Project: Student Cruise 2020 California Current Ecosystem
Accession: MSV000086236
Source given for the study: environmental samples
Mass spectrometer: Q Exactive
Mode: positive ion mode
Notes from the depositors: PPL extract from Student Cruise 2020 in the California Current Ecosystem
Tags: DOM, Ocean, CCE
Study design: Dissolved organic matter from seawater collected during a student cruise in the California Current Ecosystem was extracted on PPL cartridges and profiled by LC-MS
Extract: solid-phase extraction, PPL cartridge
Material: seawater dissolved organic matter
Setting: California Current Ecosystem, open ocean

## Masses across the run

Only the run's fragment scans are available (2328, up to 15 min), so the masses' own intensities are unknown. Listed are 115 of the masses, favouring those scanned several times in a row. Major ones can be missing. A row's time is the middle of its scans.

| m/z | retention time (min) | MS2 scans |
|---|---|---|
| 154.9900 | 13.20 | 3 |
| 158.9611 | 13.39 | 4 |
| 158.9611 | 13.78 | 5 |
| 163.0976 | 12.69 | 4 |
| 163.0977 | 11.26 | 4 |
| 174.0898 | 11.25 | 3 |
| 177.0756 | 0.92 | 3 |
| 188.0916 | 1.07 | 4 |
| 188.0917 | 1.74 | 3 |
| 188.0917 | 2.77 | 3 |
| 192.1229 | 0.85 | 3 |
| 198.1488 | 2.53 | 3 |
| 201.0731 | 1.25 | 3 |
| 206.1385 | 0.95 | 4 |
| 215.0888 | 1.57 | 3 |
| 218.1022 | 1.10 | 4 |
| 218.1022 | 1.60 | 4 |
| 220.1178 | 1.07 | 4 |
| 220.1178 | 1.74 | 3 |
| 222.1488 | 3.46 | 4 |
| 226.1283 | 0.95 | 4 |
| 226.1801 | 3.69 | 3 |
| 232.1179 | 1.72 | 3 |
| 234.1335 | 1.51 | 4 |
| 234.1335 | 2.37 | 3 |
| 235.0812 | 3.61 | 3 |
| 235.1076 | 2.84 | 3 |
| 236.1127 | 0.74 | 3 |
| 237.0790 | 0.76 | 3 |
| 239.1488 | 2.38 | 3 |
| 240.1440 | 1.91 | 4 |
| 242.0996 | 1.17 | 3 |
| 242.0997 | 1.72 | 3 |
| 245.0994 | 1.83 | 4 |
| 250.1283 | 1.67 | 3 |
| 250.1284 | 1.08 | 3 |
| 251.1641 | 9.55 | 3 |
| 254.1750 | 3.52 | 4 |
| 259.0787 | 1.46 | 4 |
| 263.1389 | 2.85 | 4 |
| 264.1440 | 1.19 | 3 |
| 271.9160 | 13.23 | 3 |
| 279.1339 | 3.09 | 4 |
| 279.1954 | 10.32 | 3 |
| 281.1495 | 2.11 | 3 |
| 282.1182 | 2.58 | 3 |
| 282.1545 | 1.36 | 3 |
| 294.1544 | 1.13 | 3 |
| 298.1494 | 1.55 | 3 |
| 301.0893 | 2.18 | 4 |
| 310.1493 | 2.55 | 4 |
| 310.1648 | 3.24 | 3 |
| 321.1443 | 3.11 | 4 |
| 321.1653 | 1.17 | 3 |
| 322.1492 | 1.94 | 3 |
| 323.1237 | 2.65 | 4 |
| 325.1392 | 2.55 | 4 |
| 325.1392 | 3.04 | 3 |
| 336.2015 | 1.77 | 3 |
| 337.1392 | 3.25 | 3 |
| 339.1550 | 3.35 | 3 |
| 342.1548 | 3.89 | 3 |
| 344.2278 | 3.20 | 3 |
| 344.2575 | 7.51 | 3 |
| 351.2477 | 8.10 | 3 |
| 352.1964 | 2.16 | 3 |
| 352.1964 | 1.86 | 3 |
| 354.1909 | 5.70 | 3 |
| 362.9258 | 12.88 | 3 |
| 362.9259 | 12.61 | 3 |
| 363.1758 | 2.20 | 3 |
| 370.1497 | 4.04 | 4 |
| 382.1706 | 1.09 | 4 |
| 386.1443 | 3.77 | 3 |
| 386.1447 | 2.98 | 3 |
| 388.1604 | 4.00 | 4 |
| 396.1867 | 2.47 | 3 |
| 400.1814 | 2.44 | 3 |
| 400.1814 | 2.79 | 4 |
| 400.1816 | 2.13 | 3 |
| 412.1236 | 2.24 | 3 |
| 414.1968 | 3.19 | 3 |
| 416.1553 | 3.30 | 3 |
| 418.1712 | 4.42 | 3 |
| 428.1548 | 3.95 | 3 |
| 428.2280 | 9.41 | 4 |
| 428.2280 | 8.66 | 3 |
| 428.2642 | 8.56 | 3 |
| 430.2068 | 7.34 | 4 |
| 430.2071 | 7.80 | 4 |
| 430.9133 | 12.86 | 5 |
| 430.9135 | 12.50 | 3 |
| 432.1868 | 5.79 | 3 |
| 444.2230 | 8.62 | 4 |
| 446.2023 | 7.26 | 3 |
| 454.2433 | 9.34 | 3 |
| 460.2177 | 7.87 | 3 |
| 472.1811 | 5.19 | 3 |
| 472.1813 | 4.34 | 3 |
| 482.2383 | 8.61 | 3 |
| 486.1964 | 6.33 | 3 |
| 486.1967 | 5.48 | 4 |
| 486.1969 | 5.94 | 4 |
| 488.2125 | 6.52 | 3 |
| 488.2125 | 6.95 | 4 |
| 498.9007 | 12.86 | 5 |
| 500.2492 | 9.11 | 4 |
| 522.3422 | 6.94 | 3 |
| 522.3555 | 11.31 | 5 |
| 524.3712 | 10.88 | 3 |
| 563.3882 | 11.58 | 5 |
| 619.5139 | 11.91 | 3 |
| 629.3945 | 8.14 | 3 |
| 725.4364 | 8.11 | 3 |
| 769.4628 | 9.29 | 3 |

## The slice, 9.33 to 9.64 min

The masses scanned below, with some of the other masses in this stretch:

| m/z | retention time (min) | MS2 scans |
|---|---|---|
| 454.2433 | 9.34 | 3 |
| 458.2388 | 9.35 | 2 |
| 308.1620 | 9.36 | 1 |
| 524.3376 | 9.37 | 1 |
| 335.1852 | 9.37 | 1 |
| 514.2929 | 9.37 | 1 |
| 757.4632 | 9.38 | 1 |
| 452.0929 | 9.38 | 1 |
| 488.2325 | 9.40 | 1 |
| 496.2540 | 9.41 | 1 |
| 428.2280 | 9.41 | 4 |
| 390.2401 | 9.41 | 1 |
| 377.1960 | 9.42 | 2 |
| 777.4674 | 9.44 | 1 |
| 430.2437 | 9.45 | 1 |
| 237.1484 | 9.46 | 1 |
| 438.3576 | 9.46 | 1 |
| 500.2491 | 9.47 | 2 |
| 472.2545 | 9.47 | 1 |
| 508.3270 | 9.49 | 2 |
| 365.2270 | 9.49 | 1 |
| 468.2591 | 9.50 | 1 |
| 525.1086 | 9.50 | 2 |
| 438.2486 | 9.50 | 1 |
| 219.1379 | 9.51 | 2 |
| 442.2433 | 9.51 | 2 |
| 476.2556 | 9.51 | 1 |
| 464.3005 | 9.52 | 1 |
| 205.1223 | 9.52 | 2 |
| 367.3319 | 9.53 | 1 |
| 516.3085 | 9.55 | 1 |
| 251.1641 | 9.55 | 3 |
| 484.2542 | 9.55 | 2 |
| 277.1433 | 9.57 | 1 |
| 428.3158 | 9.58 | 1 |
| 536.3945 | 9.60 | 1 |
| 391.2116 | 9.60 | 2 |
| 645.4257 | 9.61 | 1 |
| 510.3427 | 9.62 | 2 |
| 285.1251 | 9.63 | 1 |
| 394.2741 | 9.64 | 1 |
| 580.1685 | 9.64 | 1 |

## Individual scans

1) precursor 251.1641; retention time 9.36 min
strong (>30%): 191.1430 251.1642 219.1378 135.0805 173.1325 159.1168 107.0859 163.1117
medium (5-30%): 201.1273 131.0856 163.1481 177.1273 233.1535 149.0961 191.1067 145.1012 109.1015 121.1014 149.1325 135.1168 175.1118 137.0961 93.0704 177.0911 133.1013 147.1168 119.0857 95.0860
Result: Likely formula C15H22O3 ([M+H]+, ion C15H23O3+).
Peak formulas, by exact mass:
  m/z 93.0704 C7H9+
  m/z 95.0860 C7H11+
  m/z 107.0859 C8H11+
  m/z 109.1015 C8H13+
  m/z 119.0857 C9H11+
  m/z 121.1014 C9H13+
  m/z 131.0856 C10H11+
  m/z 133.1013 C10H13+
  m/z 135.0805 C9H11O+
  m/z 135.1168 C10H15+
  m/z 137.0961 C9H13O+
  m/z 145.1012 C11H13+
  m/z 147.1168 C11H15+
  m/z 149.0961 C10H13O+
  m/z 149.1325 C11H17+
  m/z 159.1168 C12H15+ (loss of C3H8O3)
  m/z 163.1117 C11H15O+ (loss of C4H8O2)
  m/z 163.1481 C12H19+ (loss of C3H4O3)
  m/z 173.1325 C13H17+ (loss of C2H6O3)
  m/z 175.1118 C12H15O+ (loss of C3H8O2)
  m/z 177.0911 C11H13O2+ (loss of C4H10O)
  m/z 177.1273 C12H17O+ (loss of C3H6O2)
  m/z 191.1067 C12H15O2+ (loss of C3H8O)
  m/z 191.1430 C13H19O+ (loss of C2H4O2)
  m/z 201.1273 C14H17O+
  m/z 219.1378 C14H19O2+ (loss of CH4O)
  m/z 233.1535 C15H21O2+ (loss of H2O)
  m/z 251.1642 C15H23O3+ (precursor)

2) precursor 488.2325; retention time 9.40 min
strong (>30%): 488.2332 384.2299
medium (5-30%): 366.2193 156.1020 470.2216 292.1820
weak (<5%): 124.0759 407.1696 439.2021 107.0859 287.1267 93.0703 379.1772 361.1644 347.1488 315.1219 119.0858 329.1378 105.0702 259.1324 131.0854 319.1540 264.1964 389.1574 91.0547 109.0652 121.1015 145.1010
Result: Low-mass fragments fit 156.1020 C8H14NO2+, 131.0854 C10H11+, 124.0759 C7H10NO+, 121.1015 C9H13+, 119.0858 C9H11+, 109.0652 C7H9O+, 107.0859 C8H11+, 105.0702 C8H9+, 93.0703 C7H9+, 91.0547 C7H7+.

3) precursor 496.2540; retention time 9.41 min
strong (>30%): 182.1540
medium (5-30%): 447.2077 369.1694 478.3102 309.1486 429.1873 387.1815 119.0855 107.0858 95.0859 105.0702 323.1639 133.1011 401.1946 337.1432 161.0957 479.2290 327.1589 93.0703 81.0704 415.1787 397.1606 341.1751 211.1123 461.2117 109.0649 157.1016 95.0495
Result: Composition C25H38NO9+; not identified further.
Peak formulas, by exact mass:
  m/z 81.0704 C6H9+
  m/z 93.0703 C7H9+
  m/z 95.0495 C6H7O+
  m/z 95.0859 C7H11+
  m/z 105.0702 C8H9+
  m/z 107.0858 C8H11+
  m/z 109.0649 C7H9O+
  m/z 119.0855 C9H11+
  m/z 133.1011 C10H13+
  m/z 157.1016 C12H13+
  m/z 161.0957 C11H13O+
  m/z 182.1540 C11H20NO+
  m/z 211.1123 C15H15O+
  m/z 387.1815 C22H27O6+
  m/z 479.2290 C25H35O9+ (loss of NH3)

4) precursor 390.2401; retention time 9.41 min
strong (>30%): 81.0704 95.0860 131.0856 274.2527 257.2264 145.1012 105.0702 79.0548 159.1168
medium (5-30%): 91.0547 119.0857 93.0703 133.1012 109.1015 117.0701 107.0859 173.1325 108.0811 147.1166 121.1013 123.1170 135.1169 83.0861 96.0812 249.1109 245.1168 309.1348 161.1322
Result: Low-mass fragments fit 173.1325 C13H17+, 159.1168 C12H15+, 145.1012 C11H13+, 135.1169 C10H15+, 133.1012 C10H13+, 131.0856 C10H11+, 123.1170 C9H15+, 121.1013 C9H13+, 119.0857 C9H11+, 117.0701 C9H9+, 109.1015 C8H13+, 108.0811 C7H10N+, 107.0859 C8H11+, 105.0702 C8H9+, 96.0812 C6H10N+, 95.0860 C7H11+, 93.0703 C7H9+, 91.0547 C7H7+, 83.0861 C6H11+, 81.0704 C6H9+, 79.0548 C6H7+. Commonly read as 91.0547 (benzyl or tropylium), though other structures fit.

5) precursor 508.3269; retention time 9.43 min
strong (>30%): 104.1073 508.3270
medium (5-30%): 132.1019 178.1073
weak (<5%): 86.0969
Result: [M+H]+ of C28H45NO7; probably CCC=CCC=CCC=CCC=CCC=CCC(=O)OCC(O)COC(OCC[N+](C)(C)C)C(=O)[O-] or a near isomer.
Peak formulas, by exact mass:
  m/z 86.0969 C5H12N+
  m/z 104.1073 C5H14NO+
  m/z 132.1019 C6H14NO2+
  m/z 178.1073 C7H16NO4+
  m/z 508.3270 C28H46NO7+ (precursor)

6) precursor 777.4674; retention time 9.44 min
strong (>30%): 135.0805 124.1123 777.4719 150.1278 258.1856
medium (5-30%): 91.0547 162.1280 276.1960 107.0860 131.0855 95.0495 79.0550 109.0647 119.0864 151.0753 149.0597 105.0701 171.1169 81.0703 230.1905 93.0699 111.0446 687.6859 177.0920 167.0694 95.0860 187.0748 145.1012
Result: Low-mass fragments fit 171.1169 C13H15+, 162.1280 C11H16N+, 150.1278 C10H16N+, 145.1012 C11H13+, 135.0805 C9H11O+, 131.0855 C10H11+, 124.1123 C8H14N+, 111.0446 C6H7O2+, 109.0647 C7H9O+, 107.0860 C8H11+, 105.0701 C8H9+, 95.0860 C7H11+, 95.0495 C6H7O+, 93.0699 C7H9+, 91.0547 C7H7+, 81.0703 C6H9+. Commonly read as 91.0547 (benzyl or tropylium), though other structures fit.

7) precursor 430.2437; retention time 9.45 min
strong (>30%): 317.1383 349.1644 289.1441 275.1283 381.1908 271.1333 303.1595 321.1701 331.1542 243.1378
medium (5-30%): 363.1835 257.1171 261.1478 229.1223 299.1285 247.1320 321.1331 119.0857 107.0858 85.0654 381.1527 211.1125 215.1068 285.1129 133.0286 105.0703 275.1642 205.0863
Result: Likely formula C21H32O8 ([M+NH4]+, ion C21H36NO8+).
Peak formulas, by exact mass:
  m/z 85.0654 C5H9O+
  m/z 105.0703 C8H9+
  m/z 107.0858 C8H11+
  m/z 119.0857 C9H11+
  m/z 133.0286 C8H5O2+
  m/z 205.0863 C12H13O3+
  m/z 211.1125 C15H15O+
  m/z 215.1068 C14H15O2+
  m/z 229.1223 C15H17O2+
  m/z 299.1285 C18H19O4+
  m/z 303.1595 C18H23O4+
  m/z 317.1383 C18H21O5+
  m/z 321.1701 C18H25O5+
  m/z 331.1542 C19H23O5+
  m/z 381.1908 C20H29O7+

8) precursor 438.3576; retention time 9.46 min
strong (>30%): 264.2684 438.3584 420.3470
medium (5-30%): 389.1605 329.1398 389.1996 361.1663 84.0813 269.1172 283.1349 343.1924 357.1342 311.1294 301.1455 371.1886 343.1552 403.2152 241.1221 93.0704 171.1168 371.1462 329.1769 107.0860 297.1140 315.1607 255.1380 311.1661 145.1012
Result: Composition C26H48NO4+; not identified further.

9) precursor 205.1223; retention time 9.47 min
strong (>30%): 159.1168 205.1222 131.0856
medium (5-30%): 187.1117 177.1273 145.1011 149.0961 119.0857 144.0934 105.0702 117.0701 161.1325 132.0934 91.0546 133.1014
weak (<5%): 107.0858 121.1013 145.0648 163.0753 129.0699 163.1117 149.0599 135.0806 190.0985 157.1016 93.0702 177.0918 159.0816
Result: Composition C13H17O2+; not identified further.
Peak formulas, by exact mass:
  m/z 91.0546 C7H7+
  m/z 105.0702 C8H9+
  m/z 107.0858 C8H11+ (loss of C5H6O2)
  m/z 117.0701 C9H9+ (loss of C4H8O2)
  m/z 119.0857 C9H11+ (loss of C4H6O2)
  m/z 121.1013 C9H13+ (loss of C4H4O2)
  m/z 131.0856 C10H11+ (loss of C3H6O2)
  m/z 133.1014 C10H13+ (loss of C3H4O2)
  m/z 145.0648 C10H9O+ (loss of C3H8O)
  m/z 145.1011 C11H13+ (loss of C2H4O2)
  m/z 149.0961 C10H13O+ (loss of C3H4O)
  m/z 159.1168 C12H15+ (loss of CH2O2)
  m/z 161.1325 C12H17+ (loss of CO2)
  m/z 163.0753 C10H11O2+ (loss of C3H6)
  m/z 177.1273 C12H17O+ (loss of CO)
  m/z 187.1117 C13H15O+ (loss of H2O)
  m/z 205.1222 C13H17O2+ (precursor)

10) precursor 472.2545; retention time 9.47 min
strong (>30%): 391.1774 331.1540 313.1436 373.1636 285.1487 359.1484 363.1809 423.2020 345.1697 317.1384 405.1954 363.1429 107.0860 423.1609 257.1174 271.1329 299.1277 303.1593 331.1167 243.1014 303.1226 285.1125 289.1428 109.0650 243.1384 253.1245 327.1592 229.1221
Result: Likely formula C23H34O9 ([M+NH4]+, ion C23H38NO9+).

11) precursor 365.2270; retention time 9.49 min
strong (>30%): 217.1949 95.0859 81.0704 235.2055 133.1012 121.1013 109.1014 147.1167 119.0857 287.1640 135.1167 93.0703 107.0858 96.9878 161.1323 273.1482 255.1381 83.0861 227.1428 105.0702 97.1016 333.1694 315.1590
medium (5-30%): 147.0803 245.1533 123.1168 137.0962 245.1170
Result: Low-mass fragments fit 137.0962 C9H13O+, 133.1012 C10H13+, 123.1168 C9H15+, 121.1013 C9H13+, 119.0857 C9H11+, 109.1014 C8H13+, 107.0858 C8H11+, 105.0702 C8H9+, 97.1016 C7H13+, 95.0859 C7H11+, 93.0703 C7H9+, 83.0861 C6H11+, 81.0704 C6H9+.

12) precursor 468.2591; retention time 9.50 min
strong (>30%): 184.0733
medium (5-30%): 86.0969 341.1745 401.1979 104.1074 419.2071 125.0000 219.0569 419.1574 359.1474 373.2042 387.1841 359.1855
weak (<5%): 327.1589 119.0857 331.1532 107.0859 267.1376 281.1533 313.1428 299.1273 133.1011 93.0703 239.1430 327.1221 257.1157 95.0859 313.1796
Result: Low-mass fragments fit 104.1074 C5H14NO+, 86.0969 C5H12N+.

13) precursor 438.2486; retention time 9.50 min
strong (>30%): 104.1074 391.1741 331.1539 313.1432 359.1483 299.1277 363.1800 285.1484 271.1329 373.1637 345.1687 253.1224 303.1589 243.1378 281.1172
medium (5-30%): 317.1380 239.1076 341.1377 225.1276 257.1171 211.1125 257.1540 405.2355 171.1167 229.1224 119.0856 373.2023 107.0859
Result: Tentative composition C23H36NO7+. Much of the strong signal is not assigned to this ion.

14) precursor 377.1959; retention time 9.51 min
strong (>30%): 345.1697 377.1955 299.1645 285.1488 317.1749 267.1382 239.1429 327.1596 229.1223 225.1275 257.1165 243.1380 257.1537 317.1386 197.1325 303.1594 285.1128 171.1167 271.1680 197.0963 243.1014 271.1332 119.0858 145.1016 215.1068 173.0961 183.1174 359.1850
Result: Composition C21H29O6+; not identified further.
Peak formulas, by exact mass:
  m/z 119.0858 C9H11+
  m/z 145.1016 C11H13+
  m/z 171.1167 C13H15+
  m/z 173.0961 C12H13O+
  m/z 183.1174 C14H15+
  m/z 197.0963 C14H13O+
  m/z 197.1325 C15H17+
  m/z 215.1068 C14H15O2+
  m/z 225.1275 C16H17O+
  m/z 229.1223 C15H17O2+
  m/z 239.1429 C17H19O+
  m/z 243.1014 C15H15O3+
  m/z 243.1380 C16H19O2+
  m/z 257.1537 C17H21O2+
  m/z 267.1382 C18H19O2+
  m/z 271.1332 C17H19O3+
  m/z 285.1488 C18H21O3+ (loss of C3H8O3)
  m/z 299.1645 C19H23O3+ (loss of C2H6O3)
  m/z 303.1594 C18H23O4+ (loss of C3H6O2)
  m/z 317.1386 C18H21O5+ (loss of C3H8O)
  m/z 317.1749 C19H25O4+ (loss of C2H4O2)
  m/z 327.1596 C20H23O4+
  m/z 345.1697 C20H25O5+ (loss of CH4O)
  m/z 377.1955 C21H29O6+ (precursor)

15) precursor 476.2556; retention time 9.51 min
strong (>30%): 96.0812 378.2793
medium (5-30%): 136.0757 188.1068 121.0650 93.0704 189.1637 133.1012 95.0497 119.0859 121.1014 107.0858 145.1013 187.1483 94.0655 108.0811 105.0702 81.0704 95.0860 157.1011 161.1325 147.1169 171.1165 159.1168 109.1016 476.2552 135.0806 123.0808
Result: Mass differences fit H3PO4 to 378.2793. Low-mass fragments fit 161.1325 C12H17+, 159.1168 C12H15+, 147.1169 C11H15+, 145.1013 C11H13+, 136.0757 C8H10NO+, 135.0806 C9H11O+, 133.1012 C10H13+, 123.0808 C8H11O+, 121.1014 C9H13+, 121.0650 C8H9O+, 119.0859 C9H11+, 109.1016 C8H13+, 108.0811 C7H10N+, 107.0858 C8H11+, 105.0702 C8H9+, 96.0812 C6H10N+, 95.0860 C7H11+, 95.0497 C6H7O+, 94.0655 C6H8N+, 93.0704 C7H9+, 81.0704 C6H9+. Commonly read as 136.0757 (tyrosine immonium), though other structures fit.

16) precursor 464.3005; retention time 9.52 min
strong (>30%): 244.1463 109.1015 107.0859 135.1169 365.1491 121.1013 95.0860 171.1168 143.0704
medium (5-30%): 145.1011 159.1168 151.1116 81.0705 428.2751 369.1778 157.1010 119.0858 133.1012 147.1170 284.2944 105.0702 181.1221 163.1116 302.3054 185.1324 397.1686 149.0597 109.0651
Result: Composition C26H42NO6+; not identified further.
Peak formulas, by exact mass:
  m/z 81.0705 C6H9+
  m/z 95.0860 C7H11+
  m/z 105.0702 C8H9+
  m/z 107.0859 C8H11+
  m/z 109.0651 C7H9O+
  m/z 109.1015 C8H13+
  m/z 119.0858 C9H11+
  m/z 121.1013 C9H13+
  m/z 133.1012 C10H13+
  m/z 135.1169 C10H15+
  m/z 143.0704 C7H11O3+
  m/z 145.1011 C11H13+
  m/z 147.1170 C11H15+
  m/z 149.0597 C9H9O2+
  m/z 151.1116 C10H15O+
  m/z 157.1010 C12H13+
  m/z 159.1168 C12H15+
  m/z 163.1116 C11H15O+
  m/z 171.1168 C13H15+
  m/z 181.1221 C11H17O2+
  m/z 185.1324 C14H17+
  m/z 244.1463 C16H20O2+•

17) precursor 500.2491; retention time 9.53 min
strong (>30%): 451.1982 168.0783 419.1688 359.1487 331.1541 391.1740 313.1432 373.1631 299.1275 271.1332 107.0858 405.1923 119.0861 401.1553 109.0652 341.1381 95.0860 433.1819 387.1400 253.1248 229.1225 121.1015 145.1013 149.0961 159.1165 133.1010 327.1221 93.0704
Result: Composition C24H38NO10+; not identified further.
Peak formulas, by exact mass:
  m/z 93.0704 C7H9+
  m/z 95.0860 C7H11+
  m/z 107.0858 C8H11+
  m/z 109.0652 C7H9O+
  m/z 119.0861 C9H11+
  m/z 121.1015 C9H13+
  m/z 133.1010 C10H13+
  m/z 145.1013 C11H13+
  m/z 149.0961 C10H13O+
  m/z 159.1165 C12H15+
  m/z 168.0783 C9H12O3+•
  m/z 229.1225 C15H17O2+
  m/z 271.1332 C17H19O3+
  m/z 405.1923 C22H29O7+
  m/z 451.1982 C23H31O9+

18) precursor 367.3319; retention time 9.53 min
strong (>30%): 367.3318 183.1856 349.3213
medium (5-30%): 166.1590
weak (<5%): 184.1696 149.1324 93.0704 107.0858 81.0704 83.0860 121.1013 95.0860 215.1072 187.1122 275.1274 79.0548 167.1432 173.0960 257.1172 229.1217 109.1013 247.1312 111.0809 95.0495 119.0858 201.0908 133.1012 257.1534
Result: Likely 1,13-diazacyclotetracosane-2,14-dione, O=C1CCCCCCCCCCNC(=O)CCCCCCCCCCN1 (C22H42N2O2, [M+H]+). Likely class: Lactams.
Structure candidates for C22H42N2O2 [M+H]+, most likely first:
  1,13-diazacyclotetracosane-2,14-dione, O=C1CCCCCCCCCCNC(=O)CCCCCCCCCCN1, p=0.77
  other, p=0.23
Peak formulas, by exact mass:
  m/z 149.1324 C11H17+
  m/z 166.1590 C11H20N+
  m/z 183.1856 C11H23N2+
  m/z 184.1696 C11H22NO+
  m/z 367.3318 C22H43N2O2+ (precursor)

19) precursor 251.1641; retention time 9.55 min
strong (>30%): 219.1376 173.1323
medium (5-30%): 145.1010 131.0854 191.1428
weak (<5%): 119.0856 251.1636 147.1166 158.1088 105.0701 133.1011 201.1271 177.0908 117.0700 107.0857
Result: Likely formula C15H22O3 ([M+H]+, ion C15H23O3+).
Structure candidates for C15H22O3 [M+H]+, most likely first:
  C=C1C2CCC(C)(C)C1CCC(=O)C2C(=O)OC, p=0.06
  3-(2-adamantyl)-2-(methoxymethyl)prop-2-enoic acid, COCC(=CC1C2CC3CC(C2)CC1C3)C(=O)O, p=0.04
  other, p=0.90
Peak formulas, by exact mass:
  m/z 131.0854 C10H11+
  m/z 145.1010 C11H13+
  m/z 173.1323 C13H17+ (loss of C2H6O3)
  m/z 191.1428 C13H19O+ (loss of C2H4O2)
  m/z 219.1376 C14H19O2+ (loss of CH4O)
  m/z 251.1636 C15H23O3+ (precursor)

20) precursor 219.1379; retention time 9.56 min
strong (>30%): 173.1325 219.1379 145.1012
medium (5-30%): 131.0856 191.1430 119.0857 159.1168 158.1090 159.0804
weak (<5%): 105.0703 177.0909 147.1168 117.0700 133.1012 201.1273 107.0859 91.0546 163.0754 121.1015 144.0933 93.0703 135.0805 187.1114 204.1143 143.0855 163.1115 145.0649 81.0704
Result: Composition C14H19O2+; not identified further.
Peak formulas, by exact mass:
  m/z 105.0703 C8H9+
  m/z 119.0857 C9H11+
  m/z 131.0856 C10H11+ (loss of C4H8O2)
  m/z 145.1012 C11H13+ (loss of C3H6O2)
  m/z 147.1168 C11H15+ (loss of C3H4O2)
  m/z 159.0804 C11H11O+ (loss of C3H8O)
  m/z 159.1168 C12H15+ (loss of C2H4O2)
  m/z 173.1325 C13H17+ (loss of CH2O2)
  m/z 177.0909 C11H13O2+ (loss of C3H6)
  m/z 191.1430 C13H19O+ (loss of CO)
  m/z 219.1379 C14H19O2+ (precursor)

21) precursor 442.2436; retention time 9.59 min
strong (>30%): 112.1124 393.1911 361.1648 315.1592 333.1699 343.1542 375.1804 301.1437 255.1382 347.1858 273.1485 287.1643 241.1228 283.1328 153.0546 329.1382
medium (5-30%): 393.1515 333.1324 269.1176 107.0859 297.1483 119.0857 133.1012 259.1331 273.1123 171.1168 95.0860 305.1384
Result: Composition C22H36NO8+; not identified further.
Peak formulas, by exact mass:
  m/z 95.0860 C7H11+
  m/z 107.0859 C8H11+
  m/z 119.0857 C9H11+
  m/z 133.1012 C10H13+
  m/z 153.0546 C8H9O3+
  m/z 171.1168 C13H15+
  m/z 241.1228 C16H17O2+
  m/z 315.1592 C19H23O4+
  m/z 333.1699 C19H25O5+
  m/z 343.1542 C20H23O5+
  m/z 347.1858 C20H27O5+
  m/z 361.1648 C20H25O6+
  m/z 375.1804 C21H27O6+
  m/z 393.1911 C21H29O7+

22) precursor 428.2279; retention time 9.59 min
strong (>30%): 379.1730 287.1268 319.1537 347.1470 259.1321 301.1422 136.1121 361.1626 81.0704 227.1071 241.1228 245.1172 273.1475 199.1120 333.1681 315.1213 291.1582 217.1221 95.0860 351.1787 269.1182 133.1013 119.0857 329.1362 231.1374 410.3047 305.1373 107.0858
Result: Tentative composition C21H34NO8+. A better scan would help confirm this.

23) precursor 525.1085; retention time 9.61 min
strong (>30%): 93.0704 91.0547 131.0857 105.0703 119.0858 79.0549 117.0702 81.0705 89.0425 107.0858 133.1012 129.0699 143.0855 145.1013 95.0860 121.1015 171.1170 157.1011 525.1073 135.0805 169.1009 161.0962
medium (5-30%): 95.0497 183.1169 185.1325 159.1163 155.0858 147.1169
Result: Level 4: C19H24O17 | [M+H]+.
Peak formulas, by exact mass:
  m/z 79.0549 C6H7+
  m/z 81.0705 C6H9+
  m/z 91.0547 C7H7+
  m/z 93.0704 C7H9+
  m/z 95.0497 C6H7O+
  m/z 95.0860 C7H11+
  m/z 105.0703 C8H9+
  m/z 107.0858 C8H11+
  m/z 117.0702 C9H9+
  m/z 119.0858 C9H11+
  m/z 121.1015 C9H13+
  m/z 129.0699 C10H9+
  m/z 131.0857 C10H11+
  m/z 133.1012 C10H13+
  m/z 135.0805 C9H11O+
  m/z 143.0855 C11H11+
  m/z 145.1013 C11H13+
  m/z 147.1169 C11H15+
  m/z 155.0858 C12H11+
  m/z 157.1011 C12H13+
  m/z 159.1163 C12H15+
  m/z 161.0962 C11H13O+
  m/z 169.1009 C13H13+
  m/z 171.1170 C13H15+
  m/z 183.1169 C14H15+
  m/z 185.1325 C14H17+
  m/z 525.1073 C19H25O17+ (precursor)

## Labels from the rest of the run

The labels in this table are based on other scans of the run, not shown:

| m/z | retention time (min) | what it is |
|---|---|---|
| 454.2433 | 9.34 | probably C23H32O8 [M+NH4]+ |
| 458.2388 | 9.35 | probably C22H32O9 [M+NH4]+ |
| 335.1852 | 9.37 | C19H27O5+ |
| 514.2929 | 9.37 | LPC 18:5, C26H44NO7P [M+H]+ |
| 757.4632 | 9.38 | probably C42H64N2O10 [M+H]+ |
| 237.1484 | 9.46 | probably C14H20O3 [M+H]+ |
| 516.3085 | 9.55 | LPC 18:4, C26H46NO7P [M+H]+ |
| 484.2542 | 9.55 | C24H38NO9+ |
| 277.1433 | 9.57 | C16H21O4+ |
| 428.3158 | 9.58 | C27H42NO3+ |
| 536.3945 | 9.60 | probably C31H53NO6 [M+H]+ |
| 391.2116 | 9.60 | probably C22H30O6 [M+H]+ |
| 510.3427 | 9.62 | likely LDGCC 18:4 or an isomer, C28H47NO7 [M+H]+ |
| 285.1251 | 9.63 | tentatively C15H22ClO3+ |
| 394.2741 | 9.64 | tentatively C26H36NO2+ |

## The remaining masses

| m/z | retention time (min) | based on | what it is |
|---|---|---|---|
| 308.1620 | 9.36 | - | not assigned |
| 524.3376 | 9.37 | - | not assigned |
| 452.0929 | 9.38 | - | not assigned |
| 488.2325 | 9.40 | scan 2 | not assigned |
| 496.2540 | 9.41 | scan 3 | C25H38NO9+ |
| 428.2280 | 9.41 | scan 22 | tentatively C21H34NO8+ |
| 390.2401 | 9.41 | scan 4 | not assigned |
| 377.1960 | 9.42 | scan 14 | C21H29O6+ |
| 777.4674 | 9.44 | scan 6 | not assigned |
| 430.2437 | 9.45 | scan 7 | probably C21H32O8 [M+NH4]+ |
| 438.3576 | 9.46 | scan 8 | probably C26H48NO4+ |
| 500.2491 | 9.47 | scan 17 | C24H38NO10+ |
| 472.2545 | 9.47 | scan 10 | probably C23H34O9 [M+NH4]+ |
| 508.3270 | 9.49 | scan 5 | likely CCC=CCC=CCC=CCC=CCC=CCC(=O)OCC(O)COC(OCC[N+](C)(C)C)C(=O)[O-] or an isomer, C28H45NO7 [M+H]+ |
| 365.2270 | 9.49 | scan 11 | not assigned |
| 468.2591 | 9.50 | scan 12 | not assigned |
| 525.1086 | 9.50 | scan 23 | probably C19H24O17 [M+H]+ |
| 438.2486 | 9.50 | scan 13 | tentatively C23H36NO7+ (the spectrum may be mixed) |
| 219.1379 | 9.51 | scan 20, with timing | probably [M+H-H2O]+ of the molecule that gives 237.1484 (C14H20O3) |
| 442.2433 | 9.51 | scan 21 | C22H36NO8+ |
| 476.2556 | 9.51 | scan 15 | not assigned |
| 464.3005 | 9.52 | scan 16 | C26H42NO6+ |
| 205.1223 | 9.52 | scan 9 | C13H17O2+ |
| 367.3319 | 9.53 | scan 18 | likely 1,13-diazacyclotetracosane-2,14-dione, C22H42N2O2 [M+H]+, usually a lab contaminant |
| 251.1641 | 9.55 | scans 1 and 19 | probably C15H22O3 [M+H]+ |
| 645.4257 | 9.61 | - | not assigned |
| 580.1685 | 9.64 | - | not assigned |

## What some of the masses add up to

- At 9.46 min, 2 masses probably come from one molecule, C14H20O3: 237.1484 [M+H]+ and 219.1379 [M+H-H2O]+.